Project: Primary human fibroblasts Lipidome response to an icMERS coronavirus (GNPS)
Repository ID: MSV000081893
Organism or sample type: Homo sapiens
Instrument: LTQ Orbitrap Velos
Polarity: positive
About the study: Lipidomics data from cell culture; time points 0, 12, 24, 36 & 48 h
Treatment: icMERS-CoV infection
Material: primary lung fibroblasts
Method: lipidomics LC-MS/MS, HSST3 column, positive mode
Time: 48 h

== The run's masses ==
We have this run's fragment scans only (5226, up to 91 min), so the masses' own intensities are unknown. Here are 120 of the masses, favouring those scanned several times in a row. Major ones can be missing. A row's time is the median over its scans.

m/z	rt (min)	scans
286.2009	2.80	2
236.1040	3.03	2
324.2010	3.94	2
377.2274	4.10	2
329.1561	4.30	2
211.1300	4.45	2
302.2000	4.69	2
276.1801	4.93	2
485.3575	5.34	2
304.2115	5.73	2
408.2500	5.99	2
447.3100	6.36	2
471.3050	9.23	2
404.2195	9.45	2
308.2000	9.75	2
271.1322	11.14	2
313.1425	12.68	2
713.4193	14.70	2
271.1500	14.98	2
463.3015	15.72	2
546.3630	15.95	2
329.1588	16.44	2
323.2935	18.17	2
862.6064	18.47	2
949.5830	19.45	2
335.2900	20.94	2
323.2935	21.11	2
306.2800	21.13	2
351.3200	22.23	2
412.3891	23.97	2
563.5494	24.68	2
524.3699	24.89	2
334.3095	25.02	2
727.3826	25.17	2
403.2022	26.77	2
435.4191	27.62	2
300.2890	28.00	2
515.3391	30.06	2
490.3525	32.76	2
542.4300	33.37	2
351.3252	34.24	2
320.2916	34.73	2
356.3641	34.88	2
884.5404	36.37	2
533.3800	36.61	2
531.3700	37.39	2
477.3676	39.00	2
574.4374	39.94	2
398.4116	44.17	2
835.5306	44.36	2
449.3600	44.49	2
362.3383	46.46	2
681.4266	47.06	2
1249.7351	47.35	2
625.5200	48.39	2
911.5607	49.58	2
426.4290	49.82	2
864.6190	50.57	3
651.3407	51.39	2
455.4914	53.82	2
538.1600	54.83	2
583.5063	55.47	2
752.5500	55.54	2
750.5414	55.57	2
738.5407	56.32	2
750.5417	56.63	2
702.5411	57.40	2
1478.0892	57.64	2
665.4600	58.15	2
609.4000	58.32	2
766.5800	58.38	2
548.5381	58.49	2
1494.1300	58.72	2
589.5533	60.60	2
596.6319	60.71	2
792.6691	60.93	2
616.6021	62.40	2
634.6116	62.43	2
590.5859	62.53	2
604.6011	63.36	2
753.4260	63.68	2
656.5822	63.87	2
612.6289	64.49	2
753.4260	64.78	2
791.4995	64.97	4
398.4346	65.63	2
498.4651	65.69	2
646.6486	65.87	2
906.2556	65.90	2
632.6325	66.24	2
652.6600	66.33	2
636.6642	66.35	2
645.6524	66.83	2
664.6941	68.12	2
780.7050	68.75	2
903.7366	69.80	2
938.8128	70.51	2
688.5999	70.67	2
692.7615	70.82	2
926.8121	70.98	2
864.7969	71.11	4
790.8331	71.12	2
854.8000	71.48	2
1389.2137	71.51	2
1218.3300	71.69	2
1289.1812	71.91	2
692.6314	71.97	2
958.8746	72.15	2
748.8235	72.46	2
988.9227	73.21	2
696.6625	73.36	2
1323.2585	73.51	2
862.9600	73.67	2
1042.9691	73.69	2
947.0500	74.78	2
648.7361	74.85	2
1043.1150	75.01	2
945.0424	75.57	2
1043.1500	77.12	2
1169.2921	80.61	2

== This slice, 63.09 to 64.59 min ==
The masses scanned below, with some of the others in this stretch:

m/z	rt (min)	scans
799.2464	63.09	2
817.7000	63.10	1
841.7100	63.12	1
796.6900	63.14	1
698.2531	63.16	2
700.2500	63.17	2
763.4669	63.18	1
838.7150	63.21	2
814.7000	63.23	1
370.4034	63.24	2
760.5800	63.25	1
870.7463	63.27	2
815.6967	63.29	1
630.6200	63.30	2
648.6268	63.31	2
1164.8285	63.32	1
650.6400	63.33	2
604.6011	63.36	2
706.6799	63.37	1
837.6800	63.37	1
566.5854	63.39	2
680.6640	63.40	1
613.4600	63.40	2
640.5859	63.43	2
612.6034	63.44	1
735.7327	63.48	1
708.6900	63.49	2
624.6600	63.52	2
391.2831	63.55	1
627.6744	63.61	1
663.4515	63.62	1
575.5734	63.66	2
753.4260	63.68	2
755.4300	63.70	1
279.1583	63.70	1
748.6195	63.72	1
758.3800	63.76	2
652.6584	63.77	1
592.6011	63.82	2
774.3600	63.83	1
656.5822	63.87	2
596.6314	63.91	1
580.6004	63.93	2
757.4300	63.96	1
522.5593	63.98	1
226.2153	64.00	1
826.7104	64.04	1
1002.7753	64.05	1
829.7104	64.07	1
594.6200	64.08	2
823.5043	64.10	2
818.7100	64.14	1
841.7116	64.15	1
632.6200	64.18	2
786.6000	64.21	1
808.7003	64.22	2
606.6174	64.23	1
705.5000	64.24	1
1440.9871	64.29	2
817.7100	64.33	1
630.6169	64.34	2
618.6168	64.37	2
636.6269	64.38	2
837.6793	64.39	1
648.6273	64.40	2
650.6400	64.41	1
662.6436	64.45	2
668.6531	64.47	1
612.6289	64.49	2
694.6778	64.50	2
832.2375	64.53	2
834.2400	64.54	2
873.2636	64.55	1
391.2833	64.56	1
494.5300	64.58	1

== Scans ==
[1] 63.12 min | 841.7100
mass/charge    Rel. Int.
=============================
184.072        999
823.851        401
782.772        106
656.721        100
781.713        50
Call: Fragments are those of a sphingomyelin. Mass fits SM 44:2;O2, C49H97N2O6P, as [M+H]+.
Annotated peaks:
184.072 C5H15NO4P+

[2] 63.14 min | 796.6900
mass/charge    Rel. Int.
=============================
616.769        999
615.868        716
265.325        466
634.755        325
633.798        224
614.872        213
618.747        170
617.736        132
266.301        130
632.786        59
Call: Best ion formula, uncertain: C48H92NO7+. What was isolated is the M+2 isotope of that ion.

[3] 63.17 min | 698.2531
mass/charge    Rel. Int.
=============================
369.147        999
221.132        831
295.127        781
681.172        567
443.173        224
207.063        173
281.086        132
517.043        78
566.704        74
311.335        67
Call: Likely siloxane background ion. A better scan would help confirm this.

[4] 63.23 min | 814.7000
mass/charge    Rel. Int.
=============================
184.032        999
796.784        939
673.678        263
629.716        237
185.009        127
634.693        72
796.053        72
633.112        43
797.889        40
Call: Best ion formula, uncertain: C48H94NO8+. What was isolated is the M+2 isotope of that ion.

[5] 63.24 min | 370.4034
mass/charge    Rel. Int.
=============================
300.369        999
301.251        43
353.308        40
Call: Ion formula C24H52NO+; adduct and structure open. A better scan would help confirm this. Much of the strong signal is not assigned to this ion.

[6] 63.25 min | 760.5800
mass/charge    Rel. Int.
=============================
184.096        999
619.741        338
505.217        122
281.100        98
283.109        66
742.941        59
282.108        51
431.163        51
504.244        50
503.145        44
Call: Best ion formula, uncertain: C42H83NO8P+. A better scan would help confirm this.
Annotated peaks:
184.096 C9H14NO3+
283.109 C14H20O4P+

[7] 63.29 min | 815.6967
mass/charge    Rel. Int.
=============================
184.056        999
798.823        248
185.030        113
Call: Best ion formula, uncertain: C47H96N2O6P+. Much of the strong signal is not assigned to this ion.

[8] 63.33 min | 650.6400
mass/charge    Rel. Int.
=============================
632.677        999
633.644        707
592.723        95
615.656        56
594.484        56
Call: Likely inorganic or metal-containing ion.

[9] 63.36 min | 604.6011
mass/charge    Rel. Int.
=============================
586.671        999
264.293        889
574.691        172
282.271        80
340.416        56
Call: Ion formula C40H78NO2+; adduct and structure open. A better scan would help confirm this. Much of the strong signal is not assigned to this ion.

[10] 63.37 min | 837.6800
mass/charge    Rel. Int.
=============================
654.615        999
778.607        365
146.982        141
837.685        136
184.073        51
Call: Likely the lipid SM 42:1;O2 (C47H95N2O6P, [M+Na]+).
Annotated peaks:
146.982 C2H5NaO4P+
778.607 C44H86NNaO6P+ loss of C3H9N
837.685 C47H95N2NaO6P+ precursor

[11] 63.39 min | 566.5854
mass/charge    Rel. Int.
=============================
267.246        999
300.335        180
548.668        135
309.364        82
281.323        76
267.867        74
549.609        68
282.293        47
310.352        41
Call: Ion formula C37H76NO2+; adduct and structure open. A better scan would help confirm this. Much of the strong signal is not assigned to this ion.

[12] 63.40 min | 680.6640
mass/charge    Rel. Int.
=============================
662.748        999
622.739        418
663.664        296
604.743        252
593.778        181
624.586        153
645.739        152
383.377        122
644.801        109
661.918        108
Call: Likely inorganic or metal-containing ion.

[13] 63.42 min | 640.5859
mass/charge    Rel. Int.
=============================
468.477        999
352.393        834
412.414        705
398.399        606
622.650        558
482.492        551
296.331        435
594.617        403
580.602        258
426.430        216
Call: Ion formula C39H78NO5+; adduct and structure open. Class: Glycerolipids.
Annotated peaks:
296.331 C20H42N+
352.393 C24H50N+
398.399 C25H52NO2+
412.414 C26H54NO2+
426.430 C27H56NO2+
468.477 C30H62NO2+ loss of C9H16O3
482.492 C31H64NO2+ loss of C8H14O3

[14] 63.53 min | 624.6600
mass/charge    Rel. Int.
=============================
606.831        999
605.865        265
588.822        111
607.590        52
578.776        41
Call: Best ion formula, uncertain: C41H86NO2+. A better scan would help confirm this.

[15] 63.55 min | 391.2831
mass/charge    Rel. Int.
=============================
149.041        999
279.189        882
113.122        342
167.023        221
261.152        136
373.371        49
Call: Likely siloxane background ion.

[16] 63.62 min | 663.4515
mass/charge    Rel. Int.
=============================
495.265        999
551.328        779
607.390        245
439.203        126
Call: [M+H]+ of C42H63O4P; probably Tris(2,4-di-tert-butylphenyl)phosphate, CC(C)(C)c1ccc(OP(=O)(Oc2ccc(C(C)(C)C)cc2C(C)(C)C)Oc2ccc(C(C)(C)C)cc2C(C)(C)C)c(C(C)(C)C)c1 or a near isomer. Class: Organic phosphoric acids and derivatives.
Structure candidates for C42H63O4P [M+H]+, most likely first:
Tris(2,4-di-tert-butylphenyl)phosphate, CC(C)(C)c1ccc(OP(=O)(Oc2ccc(C(C)(C)C)cc2C(C)(C)C)Oc2ccc(C(C)(C)C)cc2C(C)(C)C)c(C(C)(C)C)c1 (0.40)
tris(3,5-ditert-butylphenyl) phosphate, CC(C)(C)c1cc(OP(=O)(Oc2cc(C(C)(C)C)cc(C(C)(C)C)c2)Oc2cc(C(C)(C)C)cc(C(C)(C)C)c2)cc(C(C)(C)C)c1 (0.04)
none of these (0.56)
Annotated peaks:
439.203 C26H32O4P+
495.265 C30H40O4P+ loss of C12H24
551.328 C34H48O4P+ loss of C8H16
607.390 C38H56O4P+ loss of C4H8

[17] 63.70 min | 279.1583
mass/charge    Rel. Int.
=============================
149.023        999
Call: [M+H]+ of C16H22O4; a weak lead is Dibutyl phthalate, CCCCOC(=O)c1ccccc1C(=O)OCCCC or something close to it. Class: Benzene and substituted derivatives.
Annotated peaks:
149.023 C8H5O3+ loss of C8H18O

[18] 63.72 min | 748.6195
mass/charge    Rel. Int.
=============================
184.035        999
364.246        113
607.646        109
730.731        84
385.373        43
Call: Best ion formula, uncertain: C42H87NO7P+.
Annotated peaks:
184.035 C4H11NO5P+

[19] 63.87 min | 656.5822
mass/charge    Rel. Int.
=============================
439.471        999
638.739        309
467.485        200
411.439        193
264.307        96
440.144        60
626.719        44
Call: Ion formula C39H78NO6+; adduct and structure open. A better scan would help confirm this.

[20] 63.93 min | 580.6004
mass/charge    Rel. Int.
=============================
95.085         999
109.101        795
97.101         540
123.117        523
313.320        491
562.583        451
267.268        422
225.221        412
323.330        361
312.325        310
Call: Best ion formula, uncertain: C38H78NO2+. A better scan would help confirm this.
Annotated peaks:
95.085 C7H11+
97.101 C7H13+
109.101 C8H13+
123.117 C9H15+
225.221 C15H29O+
267.268 C18H35O+
312.325 C20H42NO+
323.330 C22H43O+

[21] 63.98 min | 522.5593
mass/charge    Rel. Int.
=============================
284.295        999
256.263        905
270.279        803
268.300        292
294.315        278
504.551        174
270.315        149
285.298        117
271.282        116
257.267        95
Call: [M+H]+ of C35H71NO; a weak lead is N-heptadecyloctadecanamide, CCCCCCCCCCCCCCCCCNC(=O)CCCCCCCCCCCCCCCCC or something close to it.
Structure candidates for C35H71NO [M+H]+, most likely first:
N-heptadecyloctadecanamide, CCCCCCCCCCCCCCCCCNC(=O)CCCCCCCCCCCCCCCCC (0.23)
CCCCCCCCCCCCCCCCCCCNC(=O)CCCCCCCCCCCCCCC (in silico) (0.13)
N-octadecylheptadecanamide, CCCCCCCCCCCCCCCCCCNC(=O)CCCCCCCCCCCCCCCC (0.03)
none of these (0.61)
Annotated peaks:
256.263 C16H34NO+
268.300 C18H38N+
270.279 C17H36NO+
270.315 C18H40N+
284.295 C18H38NO+
294.315 C20H40N+
504.551 C35H70N+ loss of H2O

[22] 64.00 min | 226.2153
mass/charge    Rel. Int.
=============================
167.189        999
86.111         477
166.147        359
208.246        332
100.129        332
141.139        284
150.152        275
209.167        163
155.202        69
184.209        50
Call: Best ion formula, uncertain: C14H28NO+. A better scan would help confirm this. Much of the strong signal is not assigned to this ion.

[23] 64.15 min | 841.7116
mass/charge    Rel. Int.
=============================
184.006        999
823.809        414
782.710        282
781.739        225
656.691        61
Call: Likely formula C49H97N2O6P ([M+H]+, ion C49H98N2O6P+). Class: Sphingolipids. A better scan would help confirm this.

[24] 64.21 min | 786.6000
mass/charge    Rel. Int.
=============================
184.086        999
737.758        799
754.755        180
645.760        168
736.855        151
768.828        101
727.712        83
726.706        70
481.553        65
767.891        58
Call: Best ion formula, uncertain: C44H85NO8P+. Much of the strong signal is not assigned to this ion.

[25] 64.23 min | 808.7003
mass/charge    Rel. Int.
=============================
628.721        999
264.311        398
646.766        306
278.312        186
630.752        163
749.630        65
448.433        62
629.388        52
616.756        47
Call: Ion formula C49H94NO7+; adduct and structure open. A better scan would help confirm this. Much of the strong signal is not assigned to this ion.

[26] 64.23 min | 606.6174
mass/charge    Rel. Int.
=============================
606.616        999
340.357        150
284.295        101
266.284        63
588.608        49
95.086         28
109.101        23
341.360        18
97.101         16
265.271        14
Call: Tentatively the lipid Cer 40:0;O2 (C40H81NO3, [M+H-H2O]+).
Annotated peaks:
95.086 C7H11+
97.101 C7H13+
109.101 C8H13+
266.284 C18H36N+
284.295 C18H38NO+
340.357 C22H46NO+
588.608 C40H78NO+ loss of H2O
606.616 C40H80NO2+ precursor

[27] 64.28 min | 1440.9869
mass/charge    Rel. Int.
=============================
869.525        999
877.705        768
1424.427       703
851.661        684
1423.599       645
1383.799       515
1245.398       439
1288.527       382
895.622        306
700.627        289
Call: Best ion formula, uncertain: C79H144NO17P2+. Much of the strong signal is not assigned to this ion.

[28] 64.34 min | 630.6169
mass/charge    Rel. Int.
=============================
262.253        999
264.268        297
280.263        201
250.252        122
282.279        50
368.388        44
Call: Likely formula C42H81NO3 ([M+H-H2O]+, ion C42H80NO2+). Class: Fatty Acyls.
Annotated peaks:
250.252 C17H32N+
262.253 C18H32N+
264.268 C18H34N+
280.263 C18H34NO+
282.279 C18H36NO+
368.388 C24H50NO+

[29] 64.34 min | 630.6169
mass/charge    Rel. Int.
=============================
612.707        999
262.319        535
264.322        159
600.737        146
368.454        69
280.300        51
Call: Ion formula C42H80NO2+; adduct and structure open. A better scan would help confirm this. Much of the strong signal is not assigned to this ion.

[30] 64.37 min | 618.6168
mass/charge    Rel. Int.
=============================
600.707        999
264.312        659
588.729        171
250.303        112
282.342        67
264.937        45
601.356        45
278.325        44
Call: Ion formula C41H80NO2+; adduct and structure open. A better scan would help confirm this. Much of the strong signal is not assigned to this ion.

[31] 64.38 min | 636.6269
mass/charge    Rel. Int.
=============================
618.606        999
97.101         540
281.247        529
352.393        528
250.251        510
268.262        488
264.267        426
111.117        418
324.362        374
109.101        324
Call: Ion formula C41H82NO3+; adduct and structure open.
Annotated peaks:
97.101 C7H13+
109.101 C8H13+
111.117 C8H15+
250.251 C17H32N+
264.267 C18H34N+
268.262 C17H34NO+
281.247 C18H33O2+
324.362 C22H46N+
352.393 C24H50N+

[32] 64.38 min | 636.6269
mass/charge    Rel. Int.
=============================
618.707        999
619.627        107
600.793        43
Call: Ion formula C41H82NO3+; adduct and structure open. A better scan would help confirm this.

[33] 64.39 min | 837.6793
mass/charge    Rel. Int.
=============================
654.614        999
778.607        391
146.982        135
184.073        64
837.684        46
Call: Likely the lipid SM 42:1;O2 (C47H95N2O6P, [M+Na]+).
Annotated peaks:
146.982 C2H5NaO4P+
778.607 C44H86NNaO6P+ loss of C3H9N
837.684 C47H95N2NaO6P+ precursor

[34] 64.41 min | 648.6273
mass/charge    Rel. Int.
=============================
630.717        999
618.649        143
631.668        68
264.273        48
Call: Best ion formula, uncertain: C42H82NO3+. Much of the strong signal is not assigned to this ion.

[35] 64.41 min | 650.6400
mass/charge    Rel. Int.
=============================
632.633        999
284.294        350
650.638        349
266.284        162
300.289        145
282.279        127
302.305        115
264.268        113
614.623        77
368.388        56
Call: Ion formula C42H84NO3+; adduct and structure open. Class: Sphingolipids.
Annotated peaks:
264.268 C18H34N+
266.284 C18H36N+
282.279 C18H36NO+
284.294 C18H38NO+
300.289 C18H38NO2+
302.305 C18H40NO2+
368.388 C24H50NO+
614.623 C42H80NO+ loss of 2 H2O
632.633 C42H82NO2+ loss of H2O
650.638 C42H84NO3+ precursor

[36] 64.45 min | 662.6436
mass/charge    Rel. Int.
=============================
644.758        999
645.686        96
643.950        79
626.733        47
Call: Likely inorganic or metal-containing ion.

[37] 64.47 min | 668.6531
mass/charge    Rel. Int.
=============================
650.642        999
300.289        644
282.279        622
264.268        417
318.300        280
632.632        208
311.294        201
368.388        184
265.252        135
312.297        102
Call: Tentatively the lipid Cer 42:0;O3 (C42H85NO4, [M+H]+).
Annotated peaks:
264.268 C18H34N+
265.252 C18H33O+
282.279 C18H36NO+
300.289 C18H38NO2+
311.294 C20H39O2+
318.300 C18H40NO3+
368.388 C24H50NO+
632.632 C42H82NO2+ loss of 2 H2O
650.642 C42H84NO3+ loss of H2O

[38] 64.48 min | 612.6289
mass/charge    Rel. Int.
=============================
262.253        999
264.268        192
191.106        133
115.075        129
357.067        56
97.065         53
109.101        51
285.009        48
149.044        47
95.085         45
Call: Low-mass fragments fit 109.101 C8H13+. Ranked ion formulas (unconfirmed): C39H82NO3+, score 0.24.

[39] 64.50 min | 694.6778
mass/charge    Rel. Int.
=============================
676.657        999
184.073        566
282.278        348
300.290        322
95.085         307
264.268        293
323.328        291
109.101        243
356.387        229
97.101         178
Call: Low-mass fragments fit 109.101 C8H13+, 97.101 C7H13+, 95.085 C7H11+.

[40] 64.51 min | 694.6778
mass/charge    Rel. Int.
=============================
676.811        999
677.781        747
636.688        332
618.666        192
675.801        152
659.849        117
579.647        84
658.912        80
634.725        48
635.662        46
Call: Likely inorganic or metal-containing ion.

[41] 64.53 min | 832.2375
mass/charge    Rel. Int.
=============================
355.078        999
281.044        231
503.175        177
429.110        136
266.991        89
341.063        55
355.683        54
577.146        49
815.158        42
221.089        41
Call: Likely siloxane background ion. A better scan would help confirm this.

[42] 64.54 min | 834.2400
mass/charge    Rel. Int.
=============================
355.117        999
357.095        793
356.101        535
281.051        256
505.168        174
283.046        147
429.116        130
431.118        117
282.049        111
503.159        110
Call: Best ion formula, uncertain: C38H44NO20+. A better scan would help confirm this.
Annotated peaks:
281.051 C9H13O10+
283.046 C15H9NO5+•
355.117 C20H19O6+
357.095 C19H17O7+
429.116 C22H21O9+
431.118 C18H23O12+
503.159 C18H31O16+
505.168 C25H29O11+

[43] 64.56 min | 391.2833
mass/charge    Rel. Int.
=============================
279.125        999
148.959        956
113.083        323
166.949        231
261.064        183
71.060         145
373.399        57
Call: Best ion formula, uncertain: C24H39O4+. A better scan would help confirm this. Much of the strong signal is not assigned to this ion.

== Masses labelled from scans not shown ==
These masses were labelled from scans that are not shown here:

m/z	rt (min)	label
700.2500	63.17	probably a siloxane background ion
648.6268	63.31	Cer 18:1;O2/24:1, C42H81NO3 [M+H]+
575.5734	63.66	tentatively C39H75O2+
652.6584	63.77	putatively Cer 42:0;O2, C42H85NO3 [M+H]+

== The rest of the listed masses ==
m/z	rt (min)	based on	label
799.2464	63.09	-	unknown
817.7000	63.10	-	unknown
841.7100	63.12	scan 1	SM 44:2;O2, C49H97N2O6P [M+H]+
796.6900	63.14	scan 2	perhaps an isotope peak of C48H92NO7+
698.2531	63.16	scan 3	probably a siloxane background ion
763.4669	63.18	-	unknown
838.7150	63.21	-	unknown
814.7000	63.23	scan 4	perhaps an isotope peak of C48H94NO8+
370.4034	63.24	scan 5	probably C24H52NO+ (the spectrum may be mixed)
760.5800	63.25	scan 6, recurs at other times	tentatively C42H83NO8P+ (perhaps background, or a peak's tail)
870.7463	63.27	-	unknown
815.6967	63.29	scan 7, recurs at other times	tentatively C47H96N2O6P+ (the spectrum may be mixed) (perhaps background, or a peak's tail)
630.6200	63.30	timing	probably [M+H-H2O]+ of the molecule that gives 648.6268 (Cer 18:1;O2/24:1)
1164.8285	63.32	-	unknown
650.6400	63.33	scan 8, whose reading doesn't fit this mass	unknown
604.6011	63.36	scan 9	probably C40H78NO2+ (the spectrum may be mixed)
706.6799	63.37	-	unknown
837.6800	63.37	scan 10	likely SM 42:1;O2, C47H95N2O6P [M+Na]+
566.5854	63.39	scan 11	probably C37H76NO2+ (the spectrum may be mixed)
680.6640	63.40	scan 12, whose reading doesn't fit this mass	unknown
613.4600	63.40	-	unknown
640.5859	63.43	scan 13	C39H78NO5+
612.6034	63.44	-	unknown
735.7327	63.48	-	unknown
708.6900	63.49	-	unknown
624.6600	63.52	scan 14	tentatively C41H86NO2+
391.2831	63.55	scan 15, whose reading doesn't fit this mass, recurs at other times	unknown (perhaps background, or a peak's tail)
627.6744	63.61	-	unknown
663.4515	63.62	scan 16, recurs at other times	likely Tris(2,4-di-tert-butylphenyl)phosphate or an isomer, C42H63O4P [M+H]+, usually a lab contaminant (perhaps background, or a peak's tail)
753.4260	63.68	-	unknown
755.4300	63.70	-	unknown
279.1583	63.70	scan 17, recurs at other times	tentatively Dibutyl phthalate or an isomer, C16H22O4 [M+H]+, usually a lab contaminant (perhaps background, or a peak's tail)
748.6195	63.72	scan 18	tentatively C42H87NO7P+
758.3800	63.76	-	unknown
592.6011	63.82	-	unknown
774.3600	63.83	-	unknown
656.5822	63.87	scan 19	probably C39H78NO6+
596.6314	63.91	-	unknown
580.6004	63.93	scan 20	tentatively C38H78NO2+
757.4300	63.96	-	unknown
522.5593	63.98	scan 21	tentatively N-heptadecyloctadecanamide or an isomer, C35H71NO [M+H]+, usually a lab contaminant
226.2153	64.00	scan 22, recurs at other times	tentatively C14H28NO+ (the spectrum may be mixed) (perhaps background, or a peak's tail)
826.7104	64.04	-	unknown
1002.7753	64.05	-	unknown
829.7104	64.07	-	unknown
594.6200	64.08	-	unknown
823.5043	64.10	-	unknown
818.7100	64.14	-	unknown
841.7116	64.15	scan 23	probably C49H97N2O6P [M+H]+
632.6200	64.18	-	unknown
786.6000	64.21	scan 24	tentatively C44H85NO8P+ (the spectrum may be mixed)
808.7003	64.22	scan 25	probably C49H94NO7+ (the spectrum may be mixed)
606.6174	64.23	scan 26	tentatively Cer 40:0;O2, C40H81NO3 [M+H-H2O]+
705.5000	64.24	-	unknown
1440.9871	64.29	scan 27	tentatively C79H144NO17P2+ (the spectrum may be mixed)
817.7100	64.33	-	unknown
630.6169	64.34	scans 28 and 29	probably C42H81NO3 [M+H-H2O]+
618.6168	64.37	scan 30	probably C41H80NO2+ (the spectrum may be mixed)
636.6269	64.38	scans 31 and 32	C41H82NO3+
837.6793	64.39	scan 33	likely SM 42:1;O2, C47H95N2O6P [M+Na]+
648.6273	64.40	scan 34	tentatively C42H82NO3+ (the spectrum may be mixed)
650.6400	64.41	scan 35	C42H84NO3+
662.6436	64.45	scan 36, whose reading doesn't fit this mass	unknown
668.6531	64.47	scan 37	tentatively Cer 42:0;O3, C42H85NO4 [M+H]+
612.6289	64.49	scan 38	unknown
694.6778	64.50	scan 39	unknown
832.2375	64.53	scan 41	probably a siloxane background ion
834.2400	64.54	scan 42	tentatively C38H44NO20+
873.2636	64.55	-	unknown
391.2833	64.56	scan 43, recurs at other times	tentatively C24H39O4+ (the spectrum may be mixed) (perhaps background, or a peak's tail)
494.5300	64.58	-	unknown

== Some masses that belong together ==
- At 63.31 min, 2 masses probably come from one molecule, Cer 18:1;O2/24:1 (C42H81NO3): 648.6268 [M+H]+ and 630.6200 [M+H-H2O]+.